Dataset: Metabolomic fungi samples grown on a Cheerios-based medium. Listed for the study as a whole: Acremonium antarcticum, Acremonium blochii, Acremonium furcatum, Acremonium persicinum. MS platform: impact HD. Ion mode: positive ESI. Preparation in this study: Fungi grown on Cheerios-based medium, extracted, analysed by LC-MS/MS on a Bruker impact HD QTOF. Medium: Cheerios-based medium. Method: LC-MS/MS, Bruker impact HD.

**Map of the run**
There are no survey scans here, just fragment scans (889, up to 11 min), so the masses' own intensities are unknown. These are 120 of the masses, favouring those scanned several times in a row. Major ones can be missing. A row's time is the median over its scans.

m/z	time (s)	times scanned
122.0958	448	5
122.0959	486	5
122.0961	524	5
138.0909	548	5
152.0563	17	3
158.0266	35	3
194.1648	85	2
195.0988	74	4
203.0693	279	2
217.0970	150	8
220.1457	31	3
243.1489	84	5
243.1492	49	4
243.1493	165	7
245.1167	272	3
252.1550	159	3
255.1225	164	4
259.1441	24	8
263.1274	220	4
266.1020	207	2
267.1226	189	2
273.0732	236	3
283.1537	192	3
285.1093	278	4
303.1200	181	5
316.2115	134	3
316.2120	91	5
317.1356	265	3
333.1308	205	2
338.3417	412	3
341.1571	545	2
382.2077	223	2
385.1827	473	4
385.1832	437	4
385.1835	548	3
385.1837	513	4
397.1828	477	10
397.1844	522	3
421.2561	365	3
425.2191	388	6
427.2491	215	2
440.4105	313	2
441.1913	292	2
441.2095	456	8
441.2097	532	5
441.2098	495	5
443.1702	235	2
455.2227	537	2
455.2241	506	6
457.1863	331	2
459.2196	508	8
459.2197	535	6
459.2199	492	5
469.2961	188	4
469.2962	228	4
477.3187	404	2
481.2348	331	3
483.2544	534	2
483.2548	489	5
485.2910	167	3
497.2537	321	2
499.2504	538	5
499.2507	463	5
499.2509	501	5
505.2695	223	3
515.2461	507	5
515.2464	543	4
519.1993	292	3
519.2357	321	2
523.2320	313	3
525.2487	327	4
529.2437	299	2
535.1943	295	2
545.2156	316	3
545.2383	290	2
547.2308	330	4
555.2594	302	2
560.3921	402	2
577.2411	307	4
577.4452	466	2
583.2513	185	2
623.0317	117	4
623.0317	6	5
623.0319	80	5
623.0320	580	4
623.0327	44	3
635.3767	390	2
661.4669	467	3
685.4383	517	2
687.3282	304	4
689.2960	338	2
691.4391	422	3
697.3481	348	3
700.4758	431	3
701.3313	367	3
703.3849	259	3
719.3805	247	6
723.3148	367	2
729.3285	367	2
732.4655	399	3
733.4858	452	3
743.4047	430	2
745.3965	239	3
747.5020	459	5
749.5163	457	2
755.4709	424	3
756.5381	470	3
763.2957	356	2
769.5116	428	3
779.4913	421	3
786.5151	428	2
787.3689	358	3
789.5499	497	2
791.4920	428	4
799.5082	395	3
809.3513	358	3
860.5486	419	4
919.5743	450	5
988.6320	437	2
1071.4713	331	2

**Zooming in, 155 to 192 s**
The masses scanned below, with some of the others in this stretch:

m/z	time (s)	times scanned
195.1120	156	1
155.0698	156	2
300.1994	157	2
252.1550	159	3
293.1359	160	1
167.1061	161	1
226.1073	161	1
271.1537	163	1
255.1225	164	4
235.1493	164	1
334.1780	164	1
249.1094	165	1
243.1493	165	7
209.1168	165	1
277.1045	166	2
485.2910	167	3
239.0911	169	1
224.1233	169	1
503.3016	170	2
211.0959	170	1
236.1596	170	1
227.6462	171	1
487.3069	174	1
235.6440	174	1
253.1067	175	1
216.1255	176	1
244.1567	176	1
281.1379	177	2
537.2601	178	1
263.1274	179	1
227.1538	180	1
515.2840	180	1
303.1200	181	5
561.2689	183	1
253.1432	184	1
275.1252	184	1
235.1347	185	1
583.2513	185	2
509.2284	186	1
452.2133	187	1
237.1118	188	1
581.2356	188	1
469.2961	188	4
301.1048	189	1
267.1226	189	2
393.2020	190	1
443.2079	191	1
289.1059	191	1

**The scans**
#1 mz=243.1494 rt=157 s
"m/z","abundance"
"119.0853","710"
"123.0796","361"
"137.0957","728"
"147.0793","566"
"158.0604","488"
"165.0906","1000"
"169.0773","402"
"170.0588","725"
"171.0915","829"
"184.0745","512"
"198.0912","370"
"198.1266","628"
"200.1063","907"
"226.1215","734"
Losses from the precursor: NH3 to 226.1215, CH3NO to 198.1266, C2H7N to 198.0912, C3H9N to 184.0745. By mass alone: 171.0915 C11H11N2+, 119.0853 C9H11+.

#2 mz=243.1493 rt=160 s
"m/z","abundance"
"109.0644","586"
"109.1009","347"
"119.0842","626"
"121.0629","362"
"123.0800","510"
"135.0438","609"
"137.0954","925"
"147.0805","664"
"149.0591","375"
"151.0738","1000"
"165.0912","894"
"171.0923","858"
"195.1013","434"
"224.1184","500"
Ion formula probably C15H19N2O+. A better scan would help confirm this. Much of the strong signal is not assigned to this ion.

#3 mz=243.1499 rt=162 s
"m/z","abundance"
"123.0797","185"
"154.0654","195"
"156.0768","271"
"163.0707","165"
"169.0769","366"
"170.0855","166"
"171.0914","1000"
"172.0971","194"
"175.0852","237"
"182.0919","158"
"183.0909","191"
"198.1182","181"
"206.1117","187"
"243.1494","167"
Ion formula probably C15H19N2O+. A better scan would help confirm this.

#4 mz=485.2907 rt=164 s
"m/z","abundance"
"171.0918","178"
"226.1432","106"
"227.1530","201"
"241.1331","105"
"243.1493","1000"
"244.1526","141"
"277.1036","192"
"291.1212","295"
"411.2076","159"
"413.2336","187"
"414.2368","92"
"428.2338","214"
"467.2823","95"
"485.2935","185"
Ion formula probably C30H37N4O2+. (p = 0.81).
Peak formulas, by exact mass:
485.2935: C30H37N4O2+ precursor
428.2338: C27H30N3O2+ loss of C3H7N
413.2336: C26H29N4O+ loss of C4H8O
411.2076: C27H27N2O2+ loss of C3H10N2
243.1493: C15H19N2O+
241.1331: C15H17N2O+
227.1530: C15H19N2+
171.0918: C11H11N2+

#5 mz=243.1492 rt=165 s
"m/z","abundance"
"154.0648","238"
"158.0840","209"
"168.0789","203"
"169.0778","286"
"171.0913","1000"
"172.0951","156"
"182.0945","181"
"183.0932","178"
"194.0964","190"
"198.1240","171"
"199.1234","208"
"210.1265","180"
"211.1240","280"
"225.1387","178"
Ion C15H19N2O+, likely [M+H]+ of C15H18N2O; structure open.

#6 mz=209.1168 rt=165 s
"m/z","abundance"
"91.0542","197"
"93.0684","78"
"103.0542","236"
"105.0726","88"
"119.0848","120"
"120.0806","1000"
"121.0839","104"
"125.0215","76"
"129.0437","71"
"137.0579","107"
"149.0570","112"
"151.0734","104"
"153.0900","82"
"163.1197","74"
By mass alone: 119.0848 C9H11+, 103.0542 C8H7+, 91.0542 C7H7+.

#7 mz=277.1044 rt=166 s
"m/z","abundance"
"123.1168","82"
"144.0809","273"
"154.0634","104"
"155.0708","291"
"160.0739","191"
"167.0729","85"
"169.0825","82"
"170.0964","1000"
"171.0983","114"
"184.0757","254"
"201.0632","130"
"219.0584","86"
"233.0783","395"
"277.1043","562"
Composition C13H18NaO5+; not identified further. Another ion of the same compound would help confirm this. Much of the strong signal is not assigned to this ion.

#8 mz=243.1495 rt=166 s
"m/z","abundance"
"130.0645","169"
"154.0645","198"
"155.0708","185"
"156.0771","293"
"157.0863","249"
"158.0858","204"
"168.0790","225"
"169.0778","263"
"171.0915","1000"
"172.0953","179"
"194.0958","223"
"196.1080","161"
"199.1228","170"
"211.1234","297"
Ion C15H19N2O+, likely [M+H]+ of C15H18N2O; structure open. Much of the strong signal is not assigned to this ion.

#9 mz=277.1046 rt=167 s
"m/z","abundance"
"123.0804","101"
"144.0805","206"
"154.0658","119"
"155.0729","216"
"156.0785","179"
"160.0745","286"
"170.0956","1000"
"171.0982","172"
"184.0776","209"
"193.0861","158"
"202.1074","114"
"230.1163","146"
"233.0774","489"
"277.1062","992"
By mass alone: 170.0956 C12H12N+, 144.0805 C10H10N+, 123.0804 C8H11O+.

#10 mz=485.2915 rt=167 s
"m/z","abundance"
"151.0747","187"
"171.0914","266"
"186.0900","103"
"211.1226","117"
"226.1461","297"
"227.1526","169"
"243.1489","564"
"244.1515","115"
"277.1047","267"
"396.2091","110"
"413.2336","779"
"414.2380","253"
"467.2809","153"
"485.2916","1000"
Elutes with scan 5, and the two masses fit one molecule, C15H18N2O, as [M+H]+ there and [2M+H]+ here. The ion is then C30H37N4O2+.
Peak formulas, by exact mass:
485.2916: C30H37N4O2+ precursor
467.2809: C30H35N4O+ loss of H2O
413.2336: C26H29N4O+ loss of C4H8O
396.2091: C28H28O2+•
243.1489: C15H19N2O+
227.1526: C15H19N2+
226.1461: C15H18N2+•
211.1226: C14H15N2+
186.0900: C12H12NO+
171.0914: C11H11N2+
151.0747: C9H11O2+

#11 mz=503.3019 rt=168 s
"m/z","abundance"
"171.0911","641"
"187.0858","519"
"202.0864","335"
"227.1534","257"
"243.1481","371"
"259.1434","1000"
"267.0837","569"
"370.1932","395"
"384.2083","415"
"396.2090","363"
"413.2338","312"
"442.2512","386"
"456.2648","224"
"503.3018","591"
Ion formula probably C30H39N4O3+. Another ion of the same compound would help confirm this. (p = 0.75).
Peak formulas, by exact mass:
503.3018: C30H39N4O3+ precursor
456.2648: C29H34N3O2+ loss of CH5NO
413.2338: C26H29N4O+ loss of C4H10O2
396.2090: C28H28O2+•
384.2083: C27H28O2+•
370.1932: C26H26O2+•
259.1434: C15H19N2O2+
243.1481: C15H19N2O+
227.1534: C15H19N2+
202.0864: C12H12NO2+
187.0858: C11H11N2O+
171.0911: C11H11N2+

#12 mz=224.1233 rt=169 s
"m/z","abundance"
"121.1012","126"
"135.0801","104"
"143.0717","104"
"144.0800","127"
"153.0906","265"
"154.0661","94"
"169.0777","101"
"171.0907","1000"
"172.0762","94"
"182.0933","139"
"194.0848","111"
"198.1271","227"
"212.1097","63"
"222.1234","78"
By mass alone: 121.1012 C9H13+.

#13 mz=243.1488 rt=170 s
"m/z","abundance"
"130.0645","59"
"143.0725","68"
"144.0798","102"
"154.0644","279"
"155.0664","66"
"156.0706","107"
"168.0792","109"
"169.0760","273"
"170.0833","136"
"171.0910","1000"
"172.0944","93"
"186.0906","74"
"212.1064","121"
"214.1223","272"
Composition C15H19N2O+; not identified further. (p = 1.00).
Peak formulas, by exact mass:
214.1223: C14H16NO+ loss of CH3N
212.1064: C14H14NO+ loss of CH5N
186.0906: C12H12NO+ loss of C3H7N
171.0910: C11H11N2+ loss of C4H8O
170.0833: C11H10N2+•
169.0760: C11H9N2+ loss of C4H10O
154.0644: C11H8N+ loss of C4H11NO
144.0798: C10H10N+ loss of C5H9NO
130.0645: C9H8N+ loss of C6H11NO

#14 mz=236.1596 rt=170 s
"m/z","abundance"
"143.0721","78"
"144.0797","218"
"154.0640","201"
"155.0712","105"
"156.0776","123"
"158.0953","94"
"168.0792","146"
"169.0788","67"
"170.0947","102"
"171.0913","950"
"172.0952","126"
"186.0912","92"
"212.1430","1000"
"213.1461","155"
No confident match or formula.

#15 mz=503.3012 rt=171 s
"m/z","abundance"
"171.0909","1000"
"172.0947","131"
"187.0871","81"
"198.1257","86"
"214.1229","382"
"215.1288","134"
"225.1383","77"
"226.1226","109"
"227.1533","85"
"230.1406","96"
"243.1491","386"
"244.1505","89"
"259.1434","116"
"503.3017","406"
By mass alone: 171.0909 C11H11N2+.

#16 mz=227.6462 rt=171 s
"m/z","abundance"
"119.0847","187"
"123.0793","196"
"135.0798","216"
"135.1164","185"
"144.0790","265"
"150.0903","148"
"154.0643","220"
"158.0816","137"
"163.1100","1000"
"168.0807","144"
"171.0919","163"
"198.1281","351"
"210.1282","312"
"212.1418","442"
No confident match or formula.

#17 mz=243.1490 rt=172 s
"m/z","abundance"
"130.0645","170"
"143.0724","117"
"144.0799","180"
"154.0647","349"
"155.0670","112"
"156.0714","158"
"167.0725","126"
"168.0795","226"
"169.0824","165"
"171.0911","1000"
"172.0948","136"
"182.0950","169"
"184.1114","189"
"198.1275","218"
Composition C15H19N2O+; not identified further. (p = 1.00).
Peak formulas, by exact mass:
198.1275: C14H16N+ loss of CH3NO
184.1114: C13H14N+ loss of C2H5NO
182.0950: C13H12N+ loss of C2H7NO
171.0911: C11H11N2+ loss of C4H8O
168.0795: C12H10N+ loss of C3H9NO
167.0725: C12H9N+•
154.0647: C11H8N+ loss of C4H11NO
144.0799: C10H10N+ loss of C5H9NO
143.0724: C10H9N+•
130.0645: C9H8N+ loss of C6H11NO

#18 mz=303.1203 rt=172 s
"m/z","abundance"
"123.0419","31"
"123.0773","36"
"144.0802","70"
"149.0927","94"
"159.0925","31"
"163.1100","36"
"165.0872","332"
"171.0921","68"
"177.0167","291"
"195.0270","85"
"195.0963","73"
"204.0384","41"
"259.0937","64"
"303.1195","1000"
Ion formula probably C15H20NaO5+. (p = 0.87).
Peak formulas, by exact mass:
303.1195: C15H20NaO5+ precursor
259.0937: C13H16NaO4+ loss of C2H4O
204.0384: C9H9NaO4+•
195.0270: C7H8NaO5+ loss of C8H12
165.0872: C8H14NaO2+ loss of C7H6O3
149.0927: C8H14NaO+ loss of C7H6O4
123.0773: C6H12NaO+ loss of C9H8O4
123.0419: C5H8NaO2+ loss of C10H12O3
Ranked candidates for C15H20O5 [M+Na]+:
Phaseic acid, CC(C=CC1(O)C2(C)COC1(C)CC(=O)C2)=CC(=O)O 0.22
not listed 0.78

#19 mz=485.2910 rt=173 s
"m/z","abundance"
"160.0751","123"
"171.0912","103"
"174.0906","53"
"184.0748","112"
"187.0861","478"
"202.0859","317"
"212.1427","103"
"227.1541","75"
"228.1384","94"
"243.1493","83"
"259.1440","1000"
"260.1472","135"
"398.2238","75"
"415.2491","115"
Comes out with scan 5, and the two masses fit one molecule, C15H18N2O, as [M+H]+ there and [2M+H]+ here. The ion is then C30H37N4O2+.
Peak formulas, by exact mass:
415.2491: C26H31N4O+ loss of C4H6O
259.1440: C15H19N2O2+
243.1493: C15H19N2O+
228.1384: C15H18NO+
227.1541: C15H19N2+
212.1427: C15H18N+
202.0859: C12H12NO2+
187.0861: C11H11N2O+
184.0748: C12H10NO+
174.0906: C11H12NO+
171.0912: C11H11N2+
160.0751: C10H10NO+
Ranked candidates for C30H36N4O2 [M+H]+:
2,4-bis[8-(butylamino)quinolin-4-yl]cyclobutane-1,3-diol, CCCCNc1cccc2c(C3C(O)C(c4ccnc5c(NCCCC)cccc45)C3O)ccnc12 0.09
Cc1cc2c(O)c(c1)C=NC1CCCCC1N=Cc1cc(C)cc(c1O)C=NC1CCCCC1N=C2 0.06
not listed 0.85

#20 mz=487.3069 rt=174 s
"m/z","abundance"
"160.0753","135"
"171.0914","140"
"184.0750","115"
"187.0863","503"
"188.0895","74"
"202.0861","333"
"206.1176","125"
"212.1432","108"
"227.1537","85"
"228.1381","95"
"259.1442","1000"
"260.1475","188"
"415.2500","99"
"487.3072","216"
Ion formula probably C30H39N4O2+. Another ion of the same compound would help confirm this. (p = 0.71).
Peak formulas, by exact mass:
487.3072: C30H39N4O2+ precursor
259.1442: C15H19N2O2+
228.1381: C15H18NO+
227.1537: C15H19N2+
212.1432: C15H18N+
206.1176: C12H16NO2+
202.0861: C12H12NO2+
187.0863: C11H11N2O+
184.0750: C12H10NO+
171.0914: C11H11N2+
160.0753: C10H10NO+

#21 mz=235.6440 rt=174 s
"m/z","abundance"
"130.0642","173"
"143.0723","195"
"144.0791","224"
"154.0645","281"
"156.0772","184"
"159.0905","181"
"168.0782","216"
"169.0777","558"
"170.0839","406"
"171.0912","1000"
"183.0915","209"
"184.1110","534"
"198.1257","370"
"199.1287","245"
No confident match or formula.

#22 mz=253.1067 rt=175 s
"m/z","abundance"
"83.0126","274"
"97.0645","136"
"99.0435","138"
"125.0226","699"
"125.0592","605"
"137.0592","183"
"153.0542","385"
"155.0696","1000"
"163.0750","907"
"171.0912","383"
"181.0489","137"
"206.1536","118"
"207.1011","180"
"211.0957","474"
Ion C13H17O5+, likely [M+H]+ of C13H16O5; structure open. (p = 0.94).
Peak formulas, by exact mass:
211.0957: C11H15O4+ loss of C2H2O
207.1011: C12H15O3+ loss of CH2O2
181.0489: C9H9O4+ loss of C4H8O
163.0750: C10H11O2+ loss of C3H6O3
155.0696: C8H11O3+ loss of C5H6O2
153.0542: C8H9O3+ loss of C5H8O2
137.0592: C8H9O2+ loss of C5H8O3
125.0592: C7H9O2+ loss of C6H8O3
125.0226: C6H5O3+ loss of C7H12O2
99.0435: C5H7O2+ loss of C8H10O3
97.0645: C6H9O+ loss of C7H8O4
83.0126: C4H3O2+ loss of C9H14O3

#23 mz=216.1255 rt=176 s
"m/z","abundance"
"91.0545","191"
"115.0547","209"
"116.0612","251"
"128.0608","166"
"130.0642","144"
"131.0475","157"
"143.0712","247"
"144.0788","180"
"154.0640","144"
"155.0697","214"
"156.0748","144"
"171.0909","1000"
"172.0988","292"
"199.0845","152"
By mass alone: 171.0909 C11H11N2+.

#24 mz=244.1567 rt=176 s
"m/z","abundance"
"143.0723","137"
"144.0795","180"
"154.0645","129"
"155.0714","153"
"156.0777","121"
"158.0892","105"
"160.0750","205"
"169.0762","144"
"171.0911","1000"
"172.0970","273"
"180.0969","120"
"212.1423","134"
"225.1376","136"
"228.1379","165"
By mass alone: 171.0911 C11H11N2+.

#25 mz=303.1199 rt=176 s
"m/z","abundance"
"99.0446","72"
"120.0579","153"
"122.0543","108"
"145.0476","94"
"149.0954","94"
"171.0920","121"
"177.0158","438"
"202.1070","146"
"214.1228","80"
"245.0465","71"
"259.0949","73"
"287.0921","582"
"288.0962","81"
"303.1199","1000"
Ion formula probably C15H20NaO5+.

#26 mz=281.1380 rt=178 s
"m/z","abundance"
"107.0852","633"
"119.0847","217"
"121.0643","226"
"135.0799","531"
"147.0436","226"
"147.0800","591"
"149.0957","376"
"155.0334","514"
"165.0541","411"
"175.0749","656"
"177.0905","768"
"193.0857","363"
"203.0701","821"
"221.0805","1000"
Composition C15H21O5+; not identified further. (p = 1.00).
Peak formulas, by exact mass:
221.0805: C12H13O4+ loss of C3H8O
203.0701: C12H11O3+
193.0857: C11H13O3+ loss of C4H8O2
177.0905: C11H13O2+ loss of C4H8O3
175.0749: C11H11O2+ loss of C4H10O3
165.0541: C9H9O3+ loss of C6H12O2
155.0334: C7H7O4+ loss of C8H14O
149.0957: C10H13O+ loss of C5H8O4
147.0800: C10H11O+ loss of C5H10O4
147.0436: C9H7O2+ loss of C6H14O3
135.0799: C9H11O+ loss of C6H10O4
121.0643: C8H9O+ loss of C7H12O4
119.0847: C9H11+ loss of C6H10O5
107.0852: C8H11+ loss of C7H10O5

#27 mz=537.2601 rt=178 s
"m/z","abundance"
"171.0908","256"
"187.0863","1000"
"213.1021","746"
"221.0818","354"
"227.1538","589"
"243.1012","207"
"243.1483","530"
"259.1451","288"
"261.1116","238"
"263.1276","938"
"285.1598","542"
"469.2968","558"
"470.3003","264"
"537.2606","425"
By mass alone: 171.0908 C11H11N2+.

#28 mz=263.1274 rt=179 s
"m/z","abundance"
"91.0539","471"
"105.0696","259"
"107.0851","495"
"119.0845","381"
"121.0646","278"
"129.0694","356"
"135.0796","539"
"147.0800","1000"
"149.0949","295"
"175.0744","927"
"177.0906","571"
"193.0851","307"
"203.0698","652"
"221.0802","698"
Composition C15H19O4+; not identified further. (p = 1.00).
Peak formulas, by exact mass:
221.0802: C12H13O4+ loss of C3H6
203.0698: C12H11O3+ loss of C3H8O
193.0851: C11H13O3+ loss of C4H6O
177.0906: C11H13O2+ loss of C4H6O2
175.0744: C11H11O2+ loss of C4H8O2
149.0949: C10H13O+ loss of C5H6O3
147.0800: C10H11O+ loss of C5H8O3
135.0796: C9H11O+ loss of C6H8O3
129.0694: C10H9+ loss of C5H10O4
121.0646: C8H9O+ loss of C7H10O3
119.0845: C9H11+ loss of C6H8O4
107.0851: C8H11+ loss of C7H8O4
105.0696: C8H9+ loss of C7H10O4
91.0539: C7H7+ loss of C8H12O4

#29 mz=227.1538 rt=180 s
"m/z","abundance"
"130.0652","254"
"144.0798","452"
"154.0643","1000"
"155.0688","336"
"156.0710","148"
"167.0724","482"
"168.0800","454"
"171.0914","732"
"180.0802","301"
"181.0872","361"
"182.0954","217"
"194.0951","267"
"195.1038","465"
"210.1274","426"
Composition C15H19N2+; not identified further. (p = 1.00).
Peak formulas, by exact mass:
210.1274: C15H16N+ loss of NH3
195.1038: C14H13N+•
182.0954: C13H12N+ loss of C2H7N
181.0872: C13H11N+•
171.0914: C11H11N2+ loss of C4H8
168.0800: C12H10N+ loss of C3H9N
167.0724: C12H9N+•
154.0643: C11H8N+ loss of C4H11N
144.0798: C10H10N+ loss of C5H9N
130.0652: C9H8N+ loss of C6H11N

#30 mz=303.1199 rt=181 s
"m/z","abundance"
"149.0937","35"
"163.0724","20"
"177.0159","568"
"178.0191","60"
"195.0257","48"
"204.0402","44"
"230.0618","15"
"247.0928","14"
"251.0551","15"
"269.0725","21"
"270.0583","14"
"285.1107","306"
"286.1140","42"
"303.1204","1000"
Ion formula probably C15H20NaO5+. A better scan would help confirm this. (p = 0.86).
Peak formulas, by exact mass:
303.1204: C15H20NaO5+ precursor
195.0257: C7H8NaO5+ loss of C8H12
177.0159: C7H6NaO4+ loss of C8H14O
149.0937: C8H14NaO+ loss of C7H6O4

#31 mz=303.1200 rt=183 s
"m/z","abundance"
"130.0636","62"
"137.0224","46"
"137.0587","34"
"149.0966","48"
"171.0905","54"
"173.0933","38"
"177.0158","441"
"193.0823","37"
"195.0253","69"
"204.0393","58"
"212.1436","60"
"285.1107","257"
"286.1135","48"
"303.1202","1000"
Composition C15H20NaO5+; not identified further. (p = 0.98).
Peak formulas, by exact mass:
303.1202: C15H20NaO5+ precursor
204.0393: C9H9NaO4+•
195.0253: C7H8NaO5+ loss of C8H12
193.0823: C9H14NaO3+ loss of C6H6O2
177.0158: C7H6NaO4+ loss of C8H14O
173.0933: C10H14NaO+ loss of C5H6O4
149.0966: C10H13O+ loss of C5H7NaO4
137.0587: C8H9O2+ loss of C7H11NaO3
137.0224: C7H5O3+ loss of C8H15NaO2

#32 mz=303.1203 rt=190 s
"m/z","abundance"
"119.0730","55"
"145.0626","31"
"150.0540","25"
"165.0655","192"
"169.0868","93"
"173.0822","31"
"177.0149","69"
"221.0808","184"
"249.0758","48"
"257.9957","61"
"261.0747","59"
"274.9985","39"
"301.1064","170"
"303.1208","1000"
Composition C15H20NaO5+; not identified further. A better scan would help confirm this.

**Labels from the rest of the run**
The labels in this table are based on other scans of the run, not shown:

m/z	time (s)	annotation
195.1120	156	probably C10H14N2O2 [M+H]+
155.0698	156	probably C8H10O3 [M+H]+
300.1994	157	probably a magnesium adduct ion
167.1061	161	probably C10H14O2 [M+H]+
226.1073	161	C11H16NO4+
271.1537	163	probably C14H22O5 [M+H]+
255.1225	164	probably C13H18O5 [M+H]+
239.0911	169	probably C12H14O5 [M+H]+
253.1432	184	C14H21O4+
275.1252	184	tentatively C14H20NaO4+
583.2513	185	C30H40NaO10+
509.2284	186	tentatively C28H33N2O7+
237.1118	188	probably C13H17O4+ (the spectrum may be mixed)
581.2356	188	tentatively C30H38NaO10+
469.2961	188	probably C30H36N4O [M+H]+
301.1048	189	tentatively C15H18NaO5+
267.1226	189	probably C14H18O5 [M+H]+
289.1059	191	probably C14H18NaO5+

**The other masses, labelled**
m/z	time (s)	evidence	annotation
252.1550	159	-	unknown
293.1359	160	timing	probably [M+Na]+ of the molecule that gives 271.1537 (C14H22O5)
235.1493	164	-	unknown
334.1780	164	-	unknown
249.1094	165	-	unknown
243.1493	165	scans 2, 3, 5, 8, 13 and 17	probably C15H18N2O [M+H]+
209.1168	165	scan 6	unknown
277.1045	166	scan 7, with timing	probably [M+Na]+ of the molecule that gives 255.1225 (C13H18O5)
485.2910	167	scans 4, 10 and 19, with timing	probably [2M+H]+ of the molecule that gives 243.1493 (C15H18N2O)
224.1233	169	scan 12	unknown
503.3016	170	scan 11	tentatively C30H39N4O3+
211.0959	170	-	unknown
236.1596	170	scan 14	unknown
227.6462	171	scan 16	unknown
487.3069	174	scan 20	tentatively C30H39N4O2+
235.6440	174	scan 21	unknown
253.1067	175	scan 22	probably C13H16O5 [M+H]+
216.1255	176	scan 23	unknown
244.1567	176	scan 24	unknown
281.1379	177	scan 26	C15H21O5+
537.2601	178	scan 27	unknown
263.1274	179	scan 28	C15H19O4+
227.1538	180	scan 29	C15H19N2+
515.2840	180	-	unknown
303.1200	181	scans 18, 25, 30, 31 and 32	tentatively C15H20NaO5+
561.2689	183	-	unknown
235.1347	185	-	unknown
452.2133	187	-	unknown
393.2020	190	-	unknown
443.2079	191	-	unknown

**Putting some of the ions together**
- At 163 s, 2 masses probably come from one molecule, C14H22O5: 271.1537 [M+H]+ and 293.1359 [M+Na]+.
- At 164 s, 2 masses probably come from one molecule, C13H18O5: 255.1225 [M+H]+ and 277.1045 [M+Na]+.
- At 165 s, 2 masses probably come from one molecule, C15H18N2O: 243.1493 [M+H]+ and 485.2910 [2M+H]+.